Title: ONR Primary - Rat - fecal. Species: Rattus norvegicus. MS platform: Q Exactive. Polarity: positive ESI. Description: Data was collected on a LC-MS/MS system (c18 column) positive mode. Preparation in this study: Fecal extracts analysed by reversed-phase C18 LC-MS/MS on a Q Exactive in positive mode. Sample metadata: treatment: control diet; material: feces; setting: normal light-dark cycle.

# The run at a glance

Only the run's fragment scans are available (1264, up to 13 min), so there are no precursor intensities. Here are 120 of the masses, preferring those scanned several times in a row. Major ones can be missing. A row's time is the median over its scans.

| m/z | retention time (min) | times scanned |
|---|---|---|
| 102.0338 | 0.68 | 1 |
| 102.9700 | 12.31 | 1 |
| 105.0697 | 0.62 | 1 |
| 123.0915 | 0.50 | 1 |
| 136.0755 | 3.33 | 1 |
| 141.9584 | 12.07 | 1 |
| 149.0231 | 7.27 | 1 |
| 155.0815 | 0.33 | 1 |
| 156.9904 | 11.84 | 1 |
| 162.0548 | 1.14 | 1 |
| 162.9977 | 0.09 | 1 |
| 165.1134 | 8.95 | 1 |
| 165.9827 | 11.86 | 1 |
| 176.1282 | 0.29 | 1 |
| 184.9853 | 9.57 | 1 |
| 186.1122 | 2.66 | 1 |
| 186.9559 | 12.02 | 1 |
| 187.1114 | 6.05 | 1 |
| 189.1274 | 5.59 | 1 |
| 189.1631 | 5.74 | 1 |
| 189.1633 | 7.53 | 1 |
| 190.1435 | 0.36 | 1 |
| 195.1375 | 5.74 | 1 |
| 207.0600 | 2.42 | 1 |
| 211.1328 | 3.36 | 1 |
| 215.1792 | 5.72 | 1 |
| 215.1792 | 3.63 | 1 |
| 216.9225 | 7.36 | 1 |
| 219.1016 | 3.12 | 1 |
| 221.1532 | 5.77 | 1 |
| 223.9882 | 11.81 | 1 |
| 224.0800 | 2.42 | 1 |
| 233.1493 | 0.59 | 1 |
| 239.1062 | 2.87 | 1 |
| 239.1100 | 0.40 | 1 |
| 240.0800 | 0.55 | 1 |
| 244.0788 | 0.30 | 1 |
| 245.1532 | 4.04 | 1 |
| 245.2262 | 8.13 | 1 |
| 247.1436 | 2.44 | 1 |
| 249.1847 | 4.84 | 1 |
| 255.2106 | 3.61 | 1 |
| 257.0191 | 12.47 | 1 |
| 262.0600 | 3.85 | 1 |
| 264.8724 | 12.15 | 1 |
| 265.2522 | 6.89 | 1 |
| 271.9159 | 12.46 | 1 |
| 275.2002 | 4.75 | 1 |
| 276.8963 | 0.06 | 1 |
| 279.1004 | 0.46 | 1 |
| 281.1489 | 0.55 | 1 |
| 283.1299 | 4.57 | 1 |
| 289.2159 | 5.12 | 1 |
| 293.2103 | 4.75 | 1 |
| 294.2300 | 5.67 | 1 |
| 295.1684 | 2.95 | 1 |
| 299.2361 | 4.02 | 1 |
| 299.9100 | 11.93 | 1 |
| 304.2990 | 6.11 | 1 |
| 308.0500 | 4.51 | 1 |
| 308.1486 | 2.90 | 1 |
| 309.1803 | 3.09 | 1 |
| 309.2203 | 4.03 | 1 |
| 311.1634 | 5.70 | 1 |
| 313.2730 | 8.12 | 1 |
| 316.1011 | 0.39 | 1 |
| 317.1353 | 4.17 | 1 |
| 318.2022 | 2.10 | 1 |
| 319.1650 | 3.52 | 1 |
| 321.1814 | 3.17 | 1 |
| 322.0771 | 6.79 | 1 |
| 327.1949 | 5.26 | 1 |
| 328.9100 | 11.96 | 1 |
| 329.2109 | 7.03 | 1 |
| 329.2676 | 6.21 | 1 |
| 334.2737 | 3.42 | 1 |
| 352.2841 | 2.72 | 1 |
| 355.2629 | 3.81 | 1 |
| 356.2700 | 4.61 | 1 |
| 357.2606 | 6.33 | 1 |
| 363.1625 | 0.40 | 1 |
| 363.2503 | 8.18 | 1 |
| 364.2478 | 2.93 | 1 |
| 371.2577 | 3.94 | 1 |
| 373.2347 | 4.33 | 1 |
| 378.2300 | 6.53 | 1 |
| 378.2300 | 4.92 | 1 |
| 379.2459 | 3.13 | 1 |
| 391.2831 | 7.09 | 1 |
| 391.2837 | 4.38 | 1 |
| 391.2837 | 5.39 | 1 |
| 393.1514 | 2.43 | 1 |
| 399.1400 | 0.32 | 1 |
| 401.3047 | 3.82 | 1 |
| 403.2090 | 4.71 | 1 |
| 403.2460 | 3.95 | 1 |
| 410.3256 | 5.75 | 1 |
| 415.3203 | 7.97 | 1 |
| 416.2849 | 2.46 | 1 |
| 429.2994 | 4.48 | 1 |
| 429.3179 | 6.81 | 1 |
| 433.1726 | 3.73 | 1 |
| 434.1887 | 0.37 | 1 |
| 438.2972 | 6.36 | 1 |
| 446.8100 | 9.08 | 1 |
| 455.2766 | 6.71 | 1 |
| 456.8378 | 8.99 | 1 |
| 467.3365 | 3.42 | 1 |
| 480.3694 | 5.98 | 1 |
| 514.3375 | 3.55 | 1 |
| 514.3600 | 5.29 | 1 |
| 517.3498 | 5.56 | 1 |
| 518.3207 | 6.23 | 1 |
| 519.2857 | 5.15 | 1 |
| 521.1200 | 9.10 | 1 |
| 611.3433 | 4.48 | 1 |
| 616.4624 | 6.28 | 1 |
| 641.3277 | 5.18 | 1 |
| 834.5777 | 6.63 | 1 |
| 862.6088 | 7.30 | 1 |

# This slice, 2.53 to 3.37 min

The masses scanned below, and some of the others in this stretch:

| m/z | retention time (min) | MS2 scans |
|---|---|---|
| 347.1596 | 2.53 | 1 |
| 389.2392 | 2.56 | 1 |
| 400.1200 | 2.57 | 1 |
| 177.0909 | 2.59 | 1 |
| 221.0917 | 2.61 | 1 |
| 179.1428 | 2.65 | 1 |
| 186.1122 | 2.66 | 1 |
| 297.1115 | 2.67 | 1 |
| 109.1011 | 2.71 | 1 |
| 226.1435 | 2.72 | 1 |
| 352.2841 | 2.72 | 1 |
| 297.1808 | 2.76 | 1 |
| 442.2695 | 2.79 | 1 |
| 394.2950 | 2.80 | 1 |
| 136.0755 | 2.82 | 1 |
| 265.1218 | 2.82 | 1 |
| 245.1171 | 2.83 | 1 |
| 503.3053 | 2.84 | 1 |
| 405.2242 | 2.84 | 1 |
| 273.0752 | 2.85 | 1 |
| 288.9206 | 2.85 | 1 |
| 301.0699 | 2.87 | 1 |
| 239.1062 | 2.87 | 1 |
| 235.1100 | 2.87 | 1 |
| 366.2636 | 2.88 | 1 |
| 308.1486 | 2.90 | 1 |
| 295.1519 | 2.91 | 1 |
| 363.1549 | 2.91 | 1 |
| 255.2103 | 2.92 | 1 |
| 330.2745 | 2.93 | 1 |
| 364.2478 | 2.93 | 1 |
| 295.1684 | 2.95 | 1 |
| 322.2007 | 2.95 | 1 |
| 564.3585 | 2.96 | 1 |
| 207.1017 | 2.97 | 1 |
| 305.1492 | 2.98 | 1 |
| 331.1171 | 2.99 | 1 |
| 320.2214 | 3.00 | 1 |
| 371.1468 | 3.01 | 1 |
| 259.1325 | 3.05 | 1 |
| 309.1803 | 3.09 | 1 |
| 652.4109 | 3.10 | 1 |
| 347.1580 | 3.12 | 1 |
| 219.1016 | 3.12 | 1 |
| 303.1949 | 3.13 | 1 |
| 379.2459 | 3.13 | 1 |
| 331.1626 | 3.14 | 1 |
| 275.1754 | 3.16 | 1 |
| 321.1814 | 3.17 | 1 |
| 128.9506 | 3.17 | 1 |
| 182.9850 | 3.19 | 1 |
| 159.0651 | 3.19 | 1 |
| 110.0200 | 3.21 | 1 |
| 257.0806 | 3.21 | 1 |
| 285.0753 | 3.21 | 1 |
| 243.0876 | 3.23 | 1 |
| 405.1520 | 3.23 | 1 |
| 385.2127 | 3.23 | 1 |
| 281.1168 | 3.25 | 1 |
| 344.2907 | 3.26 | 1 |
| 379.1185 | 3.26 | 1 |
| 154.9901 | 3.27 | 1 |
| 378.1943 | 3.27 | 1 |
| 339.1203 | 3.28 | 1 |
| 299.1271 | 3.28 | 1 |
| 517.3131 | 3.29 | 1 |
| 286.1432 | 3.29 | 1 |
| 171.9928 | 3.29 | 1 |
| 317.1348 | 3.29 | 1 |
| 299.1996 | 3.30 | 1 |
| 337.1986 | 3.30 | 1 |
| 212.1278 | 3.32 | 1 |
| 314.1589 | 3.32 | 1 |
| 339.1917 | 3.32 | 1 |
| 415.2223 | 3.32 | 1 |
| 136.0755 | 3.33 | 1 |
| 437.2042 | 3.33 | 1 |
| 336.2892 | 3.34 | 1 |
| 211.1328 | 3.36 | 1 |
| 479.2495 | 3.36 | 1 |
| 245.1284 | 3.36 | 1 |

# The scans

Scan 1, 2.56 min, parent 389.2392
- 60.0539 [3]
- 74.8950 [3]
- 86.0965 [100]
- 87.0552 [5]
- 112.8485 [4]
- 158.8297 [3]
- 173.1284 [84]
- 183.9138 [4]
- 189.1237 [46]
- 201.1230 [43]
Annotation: C17H33N4O6+; most likely C17H32N4O6 as [M+H]+. No structure assigned. Confidence 0.98.
Possible structures for C17H32N4O6 [M+H]+ (probability):
- CC(C)CC(NC(=O)C(N)CO)C(=O)NC(CC(C)C)C(=O)NCC(=O)O (in silico) 0.12
- CCC(C)C(NC(=O)C(N)CO)C(=O)NC(CC(C)C)C(=O)NCC(=O)O (in silico) 0.03
- none of these 0.85
Assigned peaks:
- 86.0965 C5H12N+
- 87.0552 C3H7N2O+
- 173.1284 C8H17N2O2+
- 189.1237 C8H17N2O3+
- 201.1230 C9H17N2O3+

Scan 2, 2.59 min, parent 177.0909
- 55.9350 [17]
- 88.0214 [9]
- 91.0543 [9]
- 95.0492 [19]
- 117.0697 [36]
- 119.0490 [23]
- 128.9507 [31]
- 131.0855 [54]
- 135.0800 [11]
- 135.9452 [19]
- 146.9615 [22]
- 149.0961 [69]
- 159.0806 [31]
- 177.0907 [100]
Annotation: The ion is C11H13O2+. Confidence 1.00.
Assigned peaks:
- 91.0543 C7H7+ (C4H6O2 lost)
- 95.0492 C6H7O+ (C5H6O lost)
- 117.0697 C9H9+ (C2H4O2 lost)
- 119.0490 C8H7O+ (C3H6O lost)
- 131.0855 C10H11+ (CH2O2 lost)
- 135.0800 C9H11O+ (C2H2O lost)
- 149.0961 C10H13O+ (CO lost)
- 159.0806 C11H11O+ (H2O lost)
- 177.0907 C11H13O2+ precursor

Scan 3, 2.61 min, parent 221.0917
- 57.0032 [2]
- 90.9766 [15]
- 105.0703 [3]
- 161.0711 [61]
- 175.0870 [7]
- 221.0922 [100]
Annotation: C11H13N2O3+; most likely C11H12N2O3 as [M+H]+. No structure assigned. Confidence 0.97.
Assigned peaks:
- 105.0703 C8H9+
- 161.0711 C9H9N2O+ (C2H4O2 lost)
- 175.0870 C10H11N2O+ (CH2O2 lost)
- 221.0922 C11H13N2O3+ precursor

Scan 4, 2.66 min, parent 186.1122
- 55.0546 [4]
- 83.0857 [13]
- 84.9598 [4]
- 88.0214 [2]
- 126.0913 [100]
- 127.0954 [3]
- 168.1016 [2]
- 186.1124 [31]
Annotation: The ion is C9H16NO3+. Confidence 0.99.
Assigned peaks:
- 83.0857 C6H11+
- 126.0913 C7H12NO+ (C2H4O2 lost)
- 186.1124 C9H16NO3+ precursor

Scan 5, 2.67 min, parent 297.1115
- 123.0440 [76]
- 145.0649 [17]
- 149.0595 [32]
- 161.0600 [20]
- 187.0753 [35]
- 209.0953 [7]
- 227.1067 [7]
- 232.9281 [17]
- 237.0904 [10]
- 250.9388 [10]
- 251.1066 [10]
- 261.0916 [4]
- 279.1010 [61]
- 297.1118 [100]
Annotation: The ion is C18H17O4+. Confidence 1.00.
Assigned peaks:
- 123.0440 C7H7O2+
- 145.0649 C10H9O+
- 149.0595 C9H9O2+
- 161.0600 C10H9O2+
- 187.0753 C12H11O2+
- 209.0953 C15H13O+ (C3H4O3 lost)
- 227.1067 C15H15O2+ (C3H2O2 lost)
- 237.0904 C16H13O2+ (C2H4O2 lost)
- 251.1066 C17H15O2+ (CH2O2 lost)
- 261.0916 C18H13O2+ (2 H2O lost)
- 279.1010 C18H15O3+ (H2O lost)
- 297.1118 C18H17O4+ precursor

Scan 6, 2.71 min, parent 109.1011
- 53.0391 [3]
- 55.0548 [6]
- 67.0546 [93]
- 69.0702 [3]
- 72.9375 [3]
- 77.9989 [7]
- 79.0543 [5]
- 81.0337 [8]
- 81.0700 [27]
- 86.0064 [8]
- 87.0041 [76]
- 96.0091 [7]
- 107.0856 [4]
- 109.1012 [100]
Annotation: The ion is C8H13+. Confidence 1.00.
Assigned peaks:
- 55.0548 C4H7+ (C4H6 lost)
- 67.0546 C5H7+ (C3H6 lost)
- 79.0543 C6H7+ (C2H6 lost)
- 81.0700 C6H9+ (C2H4 lost)
- 109.1012 C8H13+ precursor

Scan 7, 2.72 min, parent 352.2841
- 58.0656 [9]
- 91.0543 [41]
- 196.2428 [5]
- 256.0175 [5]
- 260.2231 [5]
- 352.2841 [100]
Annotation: The ion is C21H38NO3+. Confidence 0.99.
Assigned peaks:
- 58.0656 C3H8N+
- 91.0543 C7H7+
- 260.2231 C14H30NO3+ (C7H8 lost)
- 352.2841 C21H38NO3+ precursor

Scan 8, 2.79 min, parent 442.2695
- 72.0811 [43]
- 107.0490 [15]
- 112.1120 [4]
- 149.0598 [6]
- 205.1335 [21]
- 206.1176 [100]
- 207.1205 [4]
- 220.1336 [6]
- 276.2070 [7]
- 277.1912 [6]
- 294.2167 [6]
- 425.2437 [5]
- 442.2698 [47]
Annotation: C25H36N3O4+; most likely C25H35N3O4 as [M+H]+. No structure assigned. Confidence 0.97.
Possible structures for C25H35N3O4 [M+H]+ (probability):
- NCCCCN(CCCNC(=O)CCc1ccc(O)cc1)C(=O)CCc1ccc(O)cc1 (in silico) 0.17
- O=C(CCc1ccc(O)cc1)NCCCCNCCCNC(=O)CCc1ccc(O)cc1 (in silico) 0.03
- none of these 0.80
Assigned peaks:
- 72.0811 C4H10N+
- 107.0490 C7H7O+
- 149.0598 C9H9O2+
- 205.1335 C12H17N2O+
- 206.1176 C12H16NO2+
- 220.1336 C13H18NO2+
- 276.2070 C16H26N3O+
- 277.1912 C16H25N2O2+
- 294.2167 C16H28N3O2+
- 425.2437 C25H33N2O4+ (NH3 lost)
- 442.2698 C25H36N3O4+ precursor

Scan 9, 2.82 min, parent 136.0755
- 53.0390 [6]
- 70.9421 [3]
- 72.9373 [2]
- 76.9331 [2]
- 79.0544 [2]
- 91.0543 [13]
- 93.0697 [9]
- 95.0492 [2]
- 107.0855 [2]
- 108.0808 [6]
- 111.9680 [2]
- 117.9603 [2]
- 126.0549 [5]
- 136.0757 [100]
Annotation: The ion is C8H10NO+. Confidence 1.00.
Assigned peaks:
- 53.0390 C4H5+ (C4H5NO lost)
- 79.0544 C6H7+ (C2H3NO lost)
- 91.0543 C7H7+ (CH3NO lost)
- 93.0697 C7H9+ (HNCO lost)
- 95.0492 C6H7O+ (C2H3N lost)
- 108.0808 C7H10N+ (CO lost)
- 136.0757 C8H10NO+ precursor

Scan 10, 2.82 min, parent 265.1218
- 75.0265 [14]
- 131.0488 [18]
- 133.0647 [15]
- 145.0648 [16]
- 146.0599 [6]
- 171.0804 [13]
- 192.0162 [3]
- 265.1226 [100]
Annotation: The ion is C18H17O2+. Confidence 1.00.
Assigned peaks:
- 131.0488 C9H7O+
- 133.0647 C9H9O+
- 145.0648 C10H9O+
- 171.0804 C12H11O+ (C6H6O lost)
- 265.1226 C18H17O2+ precursor

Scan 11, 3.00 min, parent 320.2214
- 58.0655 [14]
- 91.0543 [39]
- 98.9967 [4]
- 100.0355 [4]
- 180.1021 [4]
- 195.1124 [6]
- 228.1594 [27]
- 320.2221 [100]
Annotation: The ion is C19H30NO3+. Confidence 0.99.
Assigned peaks:
- 58.0655 C3H8N+
- 91.0543 C7H7+
- 180.1021 C10H14NO2+
- 228.1594 C12H22NO3+ (C7H8 lost)
- 320.2221 C19H30NO3+ precursor

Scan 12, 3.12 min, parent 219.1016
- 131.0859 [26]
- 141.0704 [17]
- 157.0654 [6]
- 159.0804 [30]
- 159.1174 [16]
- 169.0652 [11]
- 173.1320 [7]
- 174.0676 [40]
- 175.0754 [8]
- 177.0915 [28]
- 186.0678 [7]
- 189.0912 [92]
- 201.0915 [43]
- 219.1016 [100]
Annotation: The ion is C13H15O3+. Confidence 1.00.
Assigned peaks:
- 131.0859 C10H11+ (C3H4O3 lost)
- 141.0704 C11H9+ (C2H6O3 lost)
- 157.0654 C11H9O+ (C2H6O2 lost)
- 159.0804 C11H11O+ (C2H4O2 lost)
- 169.0652 C12H9O+
- 174.0676 C11H10O2+•
- 175.0754 C11H11O2+ (C2H4O lost)
- 177.0915 C11H13O2+ (C2H2O lost)
- 189.0912 C12H13O2+ (CH2O lost)
- 201.0915 C13H13O2+ (H2O lost)
- 219.1016 C13H15O3+ precursor

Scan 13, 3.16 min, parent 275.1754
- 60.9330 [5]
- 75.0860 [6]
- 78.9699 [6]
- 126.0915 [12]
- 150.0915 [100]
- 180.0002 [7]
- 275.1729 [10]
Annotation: The ion is C16H23N2O2+. A better scan would help confirm this. Confidence 0.96.
Assigned peaks:
- 126.0915 C7H12NO+
- 150.0915 C9H12NO+
- 275.1729 C16H23N2O2+ precursor

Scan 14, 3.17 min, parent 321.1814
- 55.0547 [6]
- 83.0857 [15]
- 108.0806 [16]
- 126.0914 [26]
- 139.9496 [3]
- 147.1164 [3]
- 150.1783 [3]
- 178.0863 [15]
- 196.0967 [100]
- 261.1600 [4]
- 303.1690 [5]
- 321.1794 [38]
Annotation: Ion formula probably C17H25N2O4+. Confidence 0.81.
Assigned peaks:
- 55.0547 C4H7+
- 83.0857 C6H11+
- 108.0806 C7H10N+
- 126.0914 C7H12NO+
- 178.0863 C10H12NO2+
- 196.0967 C10H14NO3+
- 321.1794 C17H25N2O4+ precursor

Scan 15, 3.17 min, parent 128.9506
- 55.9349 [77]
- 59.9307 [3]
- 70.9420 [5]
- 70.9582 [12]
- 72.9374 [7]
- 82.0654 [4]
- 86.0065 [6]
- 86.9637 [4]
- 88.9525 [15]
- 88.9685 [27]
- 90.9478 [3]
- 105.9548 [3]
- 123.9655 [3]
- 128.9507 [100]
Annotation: Likely inorganic or metal-containing ion. Confidence 0.80.

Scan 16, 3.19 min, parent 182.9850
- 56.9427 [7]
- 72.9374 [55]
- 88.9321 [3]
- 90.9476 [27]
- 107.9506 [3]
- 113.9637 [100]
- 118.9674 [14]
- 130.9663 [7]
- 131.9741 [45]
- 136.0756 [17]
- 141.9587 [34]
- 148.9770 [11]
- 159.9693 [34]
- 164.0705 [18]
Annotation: Likely inorganic or metal-containing ion. Confidence 0.80.

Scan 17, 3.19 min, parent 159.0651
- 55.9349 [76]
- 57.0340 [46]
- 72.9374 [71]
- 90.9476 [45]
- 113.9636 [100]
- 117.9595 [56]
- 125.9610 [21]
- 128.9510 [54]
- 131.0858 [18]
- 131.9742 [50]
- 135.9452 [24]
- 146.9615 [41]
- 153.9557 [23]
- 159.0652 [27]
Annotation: Ion formula probably C7H11O4+. A better scan would help confirm this. Much of the strong signal is not assigned to this ion.

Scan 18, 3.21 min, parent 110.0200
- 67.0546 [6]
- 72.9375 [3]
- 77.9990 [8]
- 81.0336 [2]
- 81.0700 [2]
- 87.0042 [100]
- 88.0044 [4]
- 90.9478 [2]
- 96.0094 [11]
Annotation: Likely inorganic or metal-containing ion. A better scan would help confirm this. Confidence 0.90.

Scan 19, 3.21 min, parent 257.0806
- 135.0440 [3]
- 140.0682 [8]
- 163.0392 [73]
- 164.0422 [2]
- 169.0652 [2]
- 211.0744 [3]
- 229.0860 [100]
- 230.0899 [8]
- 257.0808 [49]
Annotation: C15H13O4+; most likely C15H12O4 as [M+H]+. No structure assigned. Confidence 0.72.
Assigned peaks:
- 163.0392 C9H7O3+ (C6H6O lost)
- 229.0860 C14H13O3+ (CO lost)
- 257.0808 C15H13O4+ precursor

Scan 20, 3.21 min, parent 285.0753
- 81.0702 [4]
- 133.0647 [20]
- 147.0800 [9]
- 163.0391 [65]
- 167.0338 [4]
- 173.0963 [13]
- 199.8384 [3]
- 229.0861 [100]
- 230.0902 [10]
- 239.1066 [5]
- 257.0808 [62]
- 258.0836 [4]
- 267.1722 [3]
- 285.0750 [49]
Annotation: Tentatively Prunetin, COc1cc(O)c2c(=O)c(-c3ccc(O)cc3)coc2c1 (C16H12O5, [M+H]+). Confidence 0.66.
Possible structures for C16H12O5 [M+H]+ (probability):
- Prunetin, COc1cc(O)c2c(=O)c(-c3ccc(O)cc3)coc2c1 0.66
- none of these 0.34
Assigned peaks:
- 133.0647 C9H9O+
- 163.0391 C9H7O3+
- 229.0861 C14H13O3+ (C2O2 lost)
- 257.0808 C15H13O4+ (CO lost)
- 285.0750 C16H13O5+ precursor

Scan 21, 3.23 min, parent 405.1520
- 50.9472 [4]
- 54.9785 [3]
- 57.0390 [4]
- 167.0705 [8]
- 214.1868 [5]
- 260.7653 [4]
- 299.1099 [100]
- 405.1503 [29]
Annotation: Ion formula probably C19H26NaO8+. Confidence 0.68.
Assigned peaks:
- 167.0705 C9H11O3+
- 299.1099 C12H20NaO7+
- 405.1503 C19H26NaO8+ precursor

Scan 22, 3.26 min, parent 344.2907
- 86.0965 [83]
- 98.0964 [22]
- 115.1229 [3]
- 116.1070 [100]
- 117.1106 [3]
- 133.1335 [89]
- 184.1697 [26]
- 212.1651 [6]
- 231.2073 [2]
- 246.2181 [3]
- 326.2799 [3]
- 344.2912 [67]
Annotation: C18H38N3O3+; most likely C18H37N3O3 as [M+H]+. No structure assigned. Confidence 0.93.
Assigned peaks:
- 86.0965 C5H12N+
- 98.0964 C6H12N+
- 116.1070 C6H14NO+
- 133.1335 C6H17N2O+
- 184.1697 C11H22NO+
- 212.1651 C12H22NO2+
- 344.2912 C18H38N3O3+ precursor

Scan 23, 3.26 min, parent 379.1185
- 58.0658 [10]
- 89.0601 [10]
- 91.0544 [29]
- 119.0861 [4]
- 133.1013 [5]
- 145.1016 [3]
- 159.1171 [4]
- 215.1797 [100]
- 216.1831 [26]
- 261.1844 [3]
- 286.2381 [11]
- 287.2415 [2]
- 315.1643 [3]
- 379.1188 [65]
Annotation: C17H24NaO6S+; most likely C17H24O6S as [M+Na]+. No structure assigned. Another ion of the same compound would help confirm this. Confidence 0.84.
Assigned peaks:
- 89.0601 C4H9O2+
- 91.0544 C7H7+
- 119.0861 C9H11+
- 133.1013 C10H13+
- 159.1171 C12H15+
- 215.1797 C16H23+
- 379.1188 C17H24NaO6S+ precursor

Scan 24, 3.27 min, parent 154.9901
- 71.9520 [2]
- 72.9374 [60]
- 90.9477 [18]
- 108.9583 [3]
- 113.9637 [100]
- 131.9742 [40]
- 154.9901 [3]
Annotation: Likely inorganic or metal-containing ion. Confidence 0.80.

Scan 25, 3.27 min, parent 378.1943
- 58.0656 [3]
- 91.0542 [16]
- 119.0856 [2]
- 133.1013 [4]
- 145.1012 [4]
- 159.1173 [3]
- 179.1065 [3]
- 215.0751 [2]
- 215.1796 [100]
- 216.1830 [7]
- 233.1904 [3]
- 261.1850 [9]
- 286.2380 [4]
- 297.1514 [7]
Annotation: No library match. Formula candidates: C17H32NO6S+ 0.51. If right, neutral C17H31NO6S, [M+H]+. Assuming C17H32NO6S+: peaks explained: 297.1514 C16H25O3S+, 286.2380 C16H32NO3+, 215.1796 C16H23+, 133.1013 C10H13+, 91.0542 C7H7+.

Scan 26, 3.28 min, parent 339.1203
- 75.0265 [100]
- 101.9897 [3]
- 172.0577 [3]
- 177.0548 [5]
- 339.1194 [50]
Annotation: The ion is C18H20NaO5+. Another ion of the same compound would help confirm this. Much of the strong signal is not assigned to this ion.

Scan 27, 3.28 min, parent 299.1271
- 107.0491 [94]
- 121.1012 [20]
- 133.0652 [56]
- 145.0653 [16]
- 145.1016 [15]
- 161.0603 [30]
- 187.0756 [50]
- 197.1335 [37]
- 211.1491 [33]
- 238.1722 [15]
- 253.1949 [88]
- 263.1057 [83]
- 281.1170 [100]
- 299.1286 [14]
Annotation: The ion is C18H19O4+. Confidence 1.00.
Assigned peaks:
- 107.0491 C7H7O+
- 121.1012 C9H13+
- 133.0652 C9H9O+
- 145.0653 C10H9O+
- 145.1016 C11H13+
- 161.0603 C10H9O2+
- 187.0756 C12H11O2+
- 263.1057 C18H15O2+ (2 H2O lost)
- 281.1170 C18H17O3+ (H2O lost)
- 299.1286 C18H19O4+ precursor

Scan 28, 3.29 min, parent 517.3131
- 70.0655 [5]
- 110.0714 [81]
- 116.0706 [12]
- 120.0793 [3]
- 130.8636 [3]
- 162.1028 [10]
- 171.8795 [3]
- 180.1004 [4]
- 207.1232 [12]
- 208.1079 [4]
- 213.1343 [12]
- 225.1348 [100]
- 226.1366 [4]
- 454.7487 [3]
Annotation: Ion formula probably C28H46NaO7+. A better scan would help confirm this.

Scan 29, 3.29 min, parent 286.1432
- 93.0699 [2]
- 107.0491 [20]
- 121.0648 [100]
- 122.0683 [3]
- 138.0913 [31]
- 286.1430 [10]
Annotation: Likely 3-(4-hydroxyphenyl)-N-[2-(4-hydroxyphenyl)ethyl]propanamide, O=C(CCc1ccc(O)cc1)NCCc1ccc(O)cc1 (C17H19NO3, [M+H]+). Confidence 0.72. Likely class: Phenols.
Possible structures for C17H19NO3 [M+H]+ (probability):
- 3-(4-hydroxyphenyl)-N-[2-(4-hydroxyphenyl)ethyl]propanamide, O=C(CCc1ccc(O)cc1)NCCc1ccc(O)cc1 0.72
- none of these 0.28
Assigned peaks:
- 107.0491 C7H7O+ hydroxybenzyl
- 121.0648 C8H9O+ (piece *CCc1ccc(O)cc1)
- 138.0913 C8H12NO+ (piece *NCCc1ccc(O)cc1)
- 286.1430 C17H20NO3+ precursor

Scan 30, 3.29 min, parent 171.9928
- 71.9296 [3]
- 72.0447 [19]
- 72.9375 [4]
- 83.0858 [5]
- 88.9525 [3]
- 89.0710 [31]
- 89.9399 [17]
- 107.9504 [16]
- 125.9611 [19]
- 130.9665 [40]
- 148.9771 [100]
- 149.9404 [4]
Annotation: Likely inorganic or metal-containing ion. Confidence 0.80.

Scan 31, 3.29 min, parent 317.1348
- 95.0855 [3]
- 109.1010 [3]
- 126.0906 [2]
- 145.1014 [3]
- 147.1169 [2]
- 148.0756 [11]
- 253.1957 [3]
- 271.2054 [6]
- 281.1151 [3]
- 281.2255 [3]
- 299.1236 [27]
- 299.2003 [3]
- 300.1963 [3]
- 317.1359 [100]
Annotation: C16H22NaO5+; most likely C16H22O5 as [M+Na]+. No structure assigned.

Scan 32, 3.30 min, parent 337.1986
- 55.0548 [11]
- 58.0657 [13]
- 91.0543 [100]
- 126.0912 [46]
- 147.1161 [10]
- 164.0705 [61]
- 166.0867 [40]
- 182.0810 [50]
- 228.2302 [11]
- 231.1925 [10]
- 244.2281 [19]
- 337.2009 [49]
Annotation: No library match. No confident formula. By mass alone: 126.0912 C7H12NO+, 91.0543 C7H7+, 58.0657 C3H8N+, 55.0548 C4H7+. Often a marker: 91.0543 (benzyl or tropylium); isomers are possible.

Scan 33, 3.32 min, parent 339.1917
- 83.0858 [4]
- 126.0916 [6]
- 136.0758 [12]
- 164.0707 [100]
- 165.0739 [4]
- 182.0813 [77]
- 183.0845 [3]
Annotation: Ion formula probably C20H28NaO3+. Another ion of the same compound would help confirm this. Much of the strong signal is not assigned to this ion.

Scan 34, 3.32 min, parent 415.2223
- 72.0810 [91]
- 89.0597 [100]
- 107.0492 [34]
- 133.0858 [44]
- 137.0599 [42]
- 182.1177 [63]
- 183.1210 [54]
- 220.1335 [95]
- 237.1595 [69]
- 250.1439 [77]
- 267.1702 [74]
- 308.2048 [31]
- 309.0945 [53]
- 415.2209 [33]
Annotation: C23H31N2O5+; most likely C23H30N2O5 as [M+H]+. No structure assigned. A better scan would help confirm this. Confidence 0.89.
Possible structures for C23H30N2O5 [M+H]+ (probability):
- COc1cc(CCC(=O)NCCCCNC(=O)CCc2ccc(O)cc2)ccc1O (in silico) 0.16
- none of these 0.84
Assigned peaks:
- 72.0810 C4H10N+
- 107.0492 C7H7O+
- 137.0599 C8H9O2+
- 182.1177 C10H16NO2+
- 220.1335 C13H18NO2+
- 237.1595 C13H21N2O2+
- 250.1439 C14H20NO3+
- 267.1702 C14H23N2O3+
- 415.2209 C23H31N2O5+ precursor

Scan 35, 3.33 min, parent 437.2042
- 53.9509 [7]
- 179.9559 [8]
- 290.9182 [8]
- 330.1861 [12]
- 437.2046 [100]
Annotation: Comes out with scan 34, and the two masses fit one molecule, C23H30N2O5, as [M+H]+ there and [M+Na]+ here. That would make the ion C23H30N2NaO5+.

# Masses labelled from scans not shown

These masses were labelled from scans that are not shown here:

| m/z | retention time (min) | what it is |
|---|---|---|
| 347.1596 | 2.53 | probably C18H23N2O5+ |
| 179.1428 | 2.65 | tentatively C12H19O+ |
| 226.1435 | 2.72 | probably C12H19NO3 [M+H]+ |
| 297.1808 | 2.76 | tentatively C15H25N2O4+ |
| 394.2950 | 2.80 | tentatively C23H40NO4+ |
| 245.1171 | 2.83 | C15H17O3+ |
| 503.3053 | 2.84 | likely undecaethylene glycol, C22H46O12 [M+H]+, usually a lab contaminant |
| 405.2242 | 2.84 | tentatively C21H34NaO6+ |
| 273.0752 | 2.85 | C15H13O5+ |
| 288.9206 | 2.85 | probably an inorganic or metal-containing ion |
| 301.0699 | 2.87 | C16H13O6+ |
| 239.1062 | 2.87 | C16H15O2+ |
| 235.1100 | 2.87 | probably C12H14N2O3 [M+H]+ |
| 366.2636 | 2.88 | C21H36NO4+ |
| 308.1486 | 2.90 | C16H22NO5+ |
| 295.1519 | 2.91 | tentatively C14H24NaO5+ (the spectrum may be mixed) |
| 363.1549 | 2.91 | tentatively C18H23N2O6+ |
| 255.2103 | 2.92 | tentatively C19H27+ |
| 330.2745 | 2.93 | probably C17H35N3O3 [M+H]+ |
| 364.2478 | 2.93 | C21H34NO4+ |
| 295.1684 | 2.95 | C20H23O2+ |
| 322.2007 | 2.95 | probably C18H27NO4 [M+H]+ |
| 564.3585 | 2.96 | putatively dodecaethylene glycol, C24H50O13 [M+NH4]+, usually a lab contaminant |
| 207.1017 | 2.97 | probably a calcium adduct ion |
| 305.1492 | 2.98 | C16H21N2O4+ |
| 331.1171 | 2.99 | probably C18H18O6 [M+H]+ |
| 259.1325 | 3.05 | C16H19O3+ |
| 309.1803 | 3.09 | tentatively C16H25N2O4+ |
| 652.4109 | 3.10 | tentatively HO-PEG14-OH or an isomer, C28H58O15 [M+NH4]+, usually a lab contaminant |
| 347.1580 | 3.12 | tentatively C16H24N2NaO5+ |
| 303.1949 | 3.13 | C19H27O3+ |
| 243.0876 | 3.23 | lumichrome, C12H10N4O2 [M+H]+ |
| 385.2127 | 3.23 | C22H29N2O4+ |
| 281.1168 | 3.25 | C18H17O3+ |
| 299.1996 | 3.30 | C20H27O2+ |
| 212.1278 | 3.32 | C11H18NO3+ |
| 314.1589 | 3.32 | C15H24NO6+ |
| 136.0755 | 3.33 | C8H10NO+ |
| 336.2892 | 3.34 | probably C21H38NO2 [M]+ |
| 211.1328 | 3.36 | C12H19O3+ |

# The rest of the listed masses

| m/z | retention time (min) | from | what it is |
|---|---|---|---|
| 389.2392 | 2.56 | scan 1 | probably C17H32N4O6 [M+H]+ |
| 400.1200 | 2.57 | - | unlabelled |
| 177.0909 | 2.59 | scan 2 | C11H13O2+ |
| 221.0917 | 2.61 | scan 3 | probably C11H12N2O3 [M+H]+ |
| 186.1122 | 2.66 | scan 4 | C9H16NO3+ |
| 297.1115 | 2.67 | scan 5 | C18H17O4+ |
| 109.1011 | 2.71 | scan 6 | C8H13+ |
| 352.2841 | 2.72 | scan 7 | C21H38NO3+ |
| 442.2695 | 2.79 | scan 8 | probably C25H35N3O4 [M+H]+ |
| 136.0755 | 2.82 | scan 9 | C8H10NO+ |
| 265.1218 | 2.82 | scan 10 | C18H17O2+ |
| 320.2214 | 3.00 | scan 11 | C19H30NO3+ |
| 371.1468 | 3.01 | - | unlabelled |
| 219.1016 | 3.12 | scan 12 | C13H15O3+ |
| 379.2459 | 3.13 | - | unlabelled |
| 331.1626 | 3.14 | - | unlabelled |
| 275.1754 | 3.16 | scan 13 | probably C16H23N2O2+ |
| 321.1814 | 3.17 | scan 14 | tentatively C17H25N2O4+ |
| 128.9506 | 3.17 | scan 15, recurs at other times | probably an inorganic or metal-containing ion (perhaps background, or a peak's tail) |
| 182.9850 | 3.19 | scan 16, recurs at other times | probably an inorganic or metal-containing ion (perhaps background, or a peak's tail) |
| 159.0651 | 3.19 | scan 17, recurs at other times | tentatively C7H11O4+ (the spectrum may be mixed) (perhaps background, or a peak's tail) |
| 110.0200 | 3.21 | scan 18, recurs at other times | probably an inorganic or metal-containing ion (perhaps background, or a peak's tail) |
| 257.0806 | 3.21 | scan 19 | probably C15H12O4 [M+H]+ |
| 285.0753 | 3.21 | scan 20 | tentatively Prunetin, C16H12O5 [M+H]+ |
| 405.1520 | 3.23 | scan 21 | tentatively C19H26NaO8+ |
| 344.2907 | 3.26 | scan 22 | probably C18H37N3O3 [M+H]+ |
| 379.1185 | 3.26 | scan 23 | probably C17H24O6S [M+Na]+ |
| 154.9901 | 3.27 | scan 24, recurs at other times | probably an inorganic or metal-containing ion (perhaps background, or a peak's tail) |
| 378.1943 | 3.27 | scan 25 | unlabelled |
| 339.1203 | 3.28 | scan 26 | probably C18H20NaO5+ (the spectrum may be mixed) |
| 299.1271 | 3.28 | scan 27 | C18H19O4+ |
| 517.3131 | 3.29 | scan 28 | tentatively C28H46NaO7+ |
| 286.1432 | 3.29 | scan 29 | likely 3-(4-hydroxyphenyl)-N-[2-(4-hydroxyphenyl)ethyl]propanamide, C17H19NO3 [M+H]+ |
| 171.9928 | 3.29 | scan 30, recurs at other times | probably an inorganic or metal-containing ion (perhaps background, or a peak's tail) |
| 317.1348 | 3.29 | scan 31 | probably C16H22O5 [M+Na]+ |
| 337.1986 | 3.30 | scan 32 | unlabelled |
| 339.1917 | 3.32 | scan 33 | tentatively C20H28NaO3+ (the spectrum may be mixed) |
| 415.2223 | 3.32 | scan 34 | probably C23H30N2O5 [M+H]+ |
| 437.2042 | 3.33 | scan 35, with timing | probably [M+Na]+ of the molecule that gives 415.2223 (C23H30N2O5) |
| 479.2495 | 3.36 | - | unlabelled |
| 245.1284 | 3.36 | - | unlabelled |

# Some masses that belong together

- At 3.32 min, 2 masses probably come from one molecule, C23H30N2O5: 415.2223 [M+H]+ and 437.2042 [M+Na]+.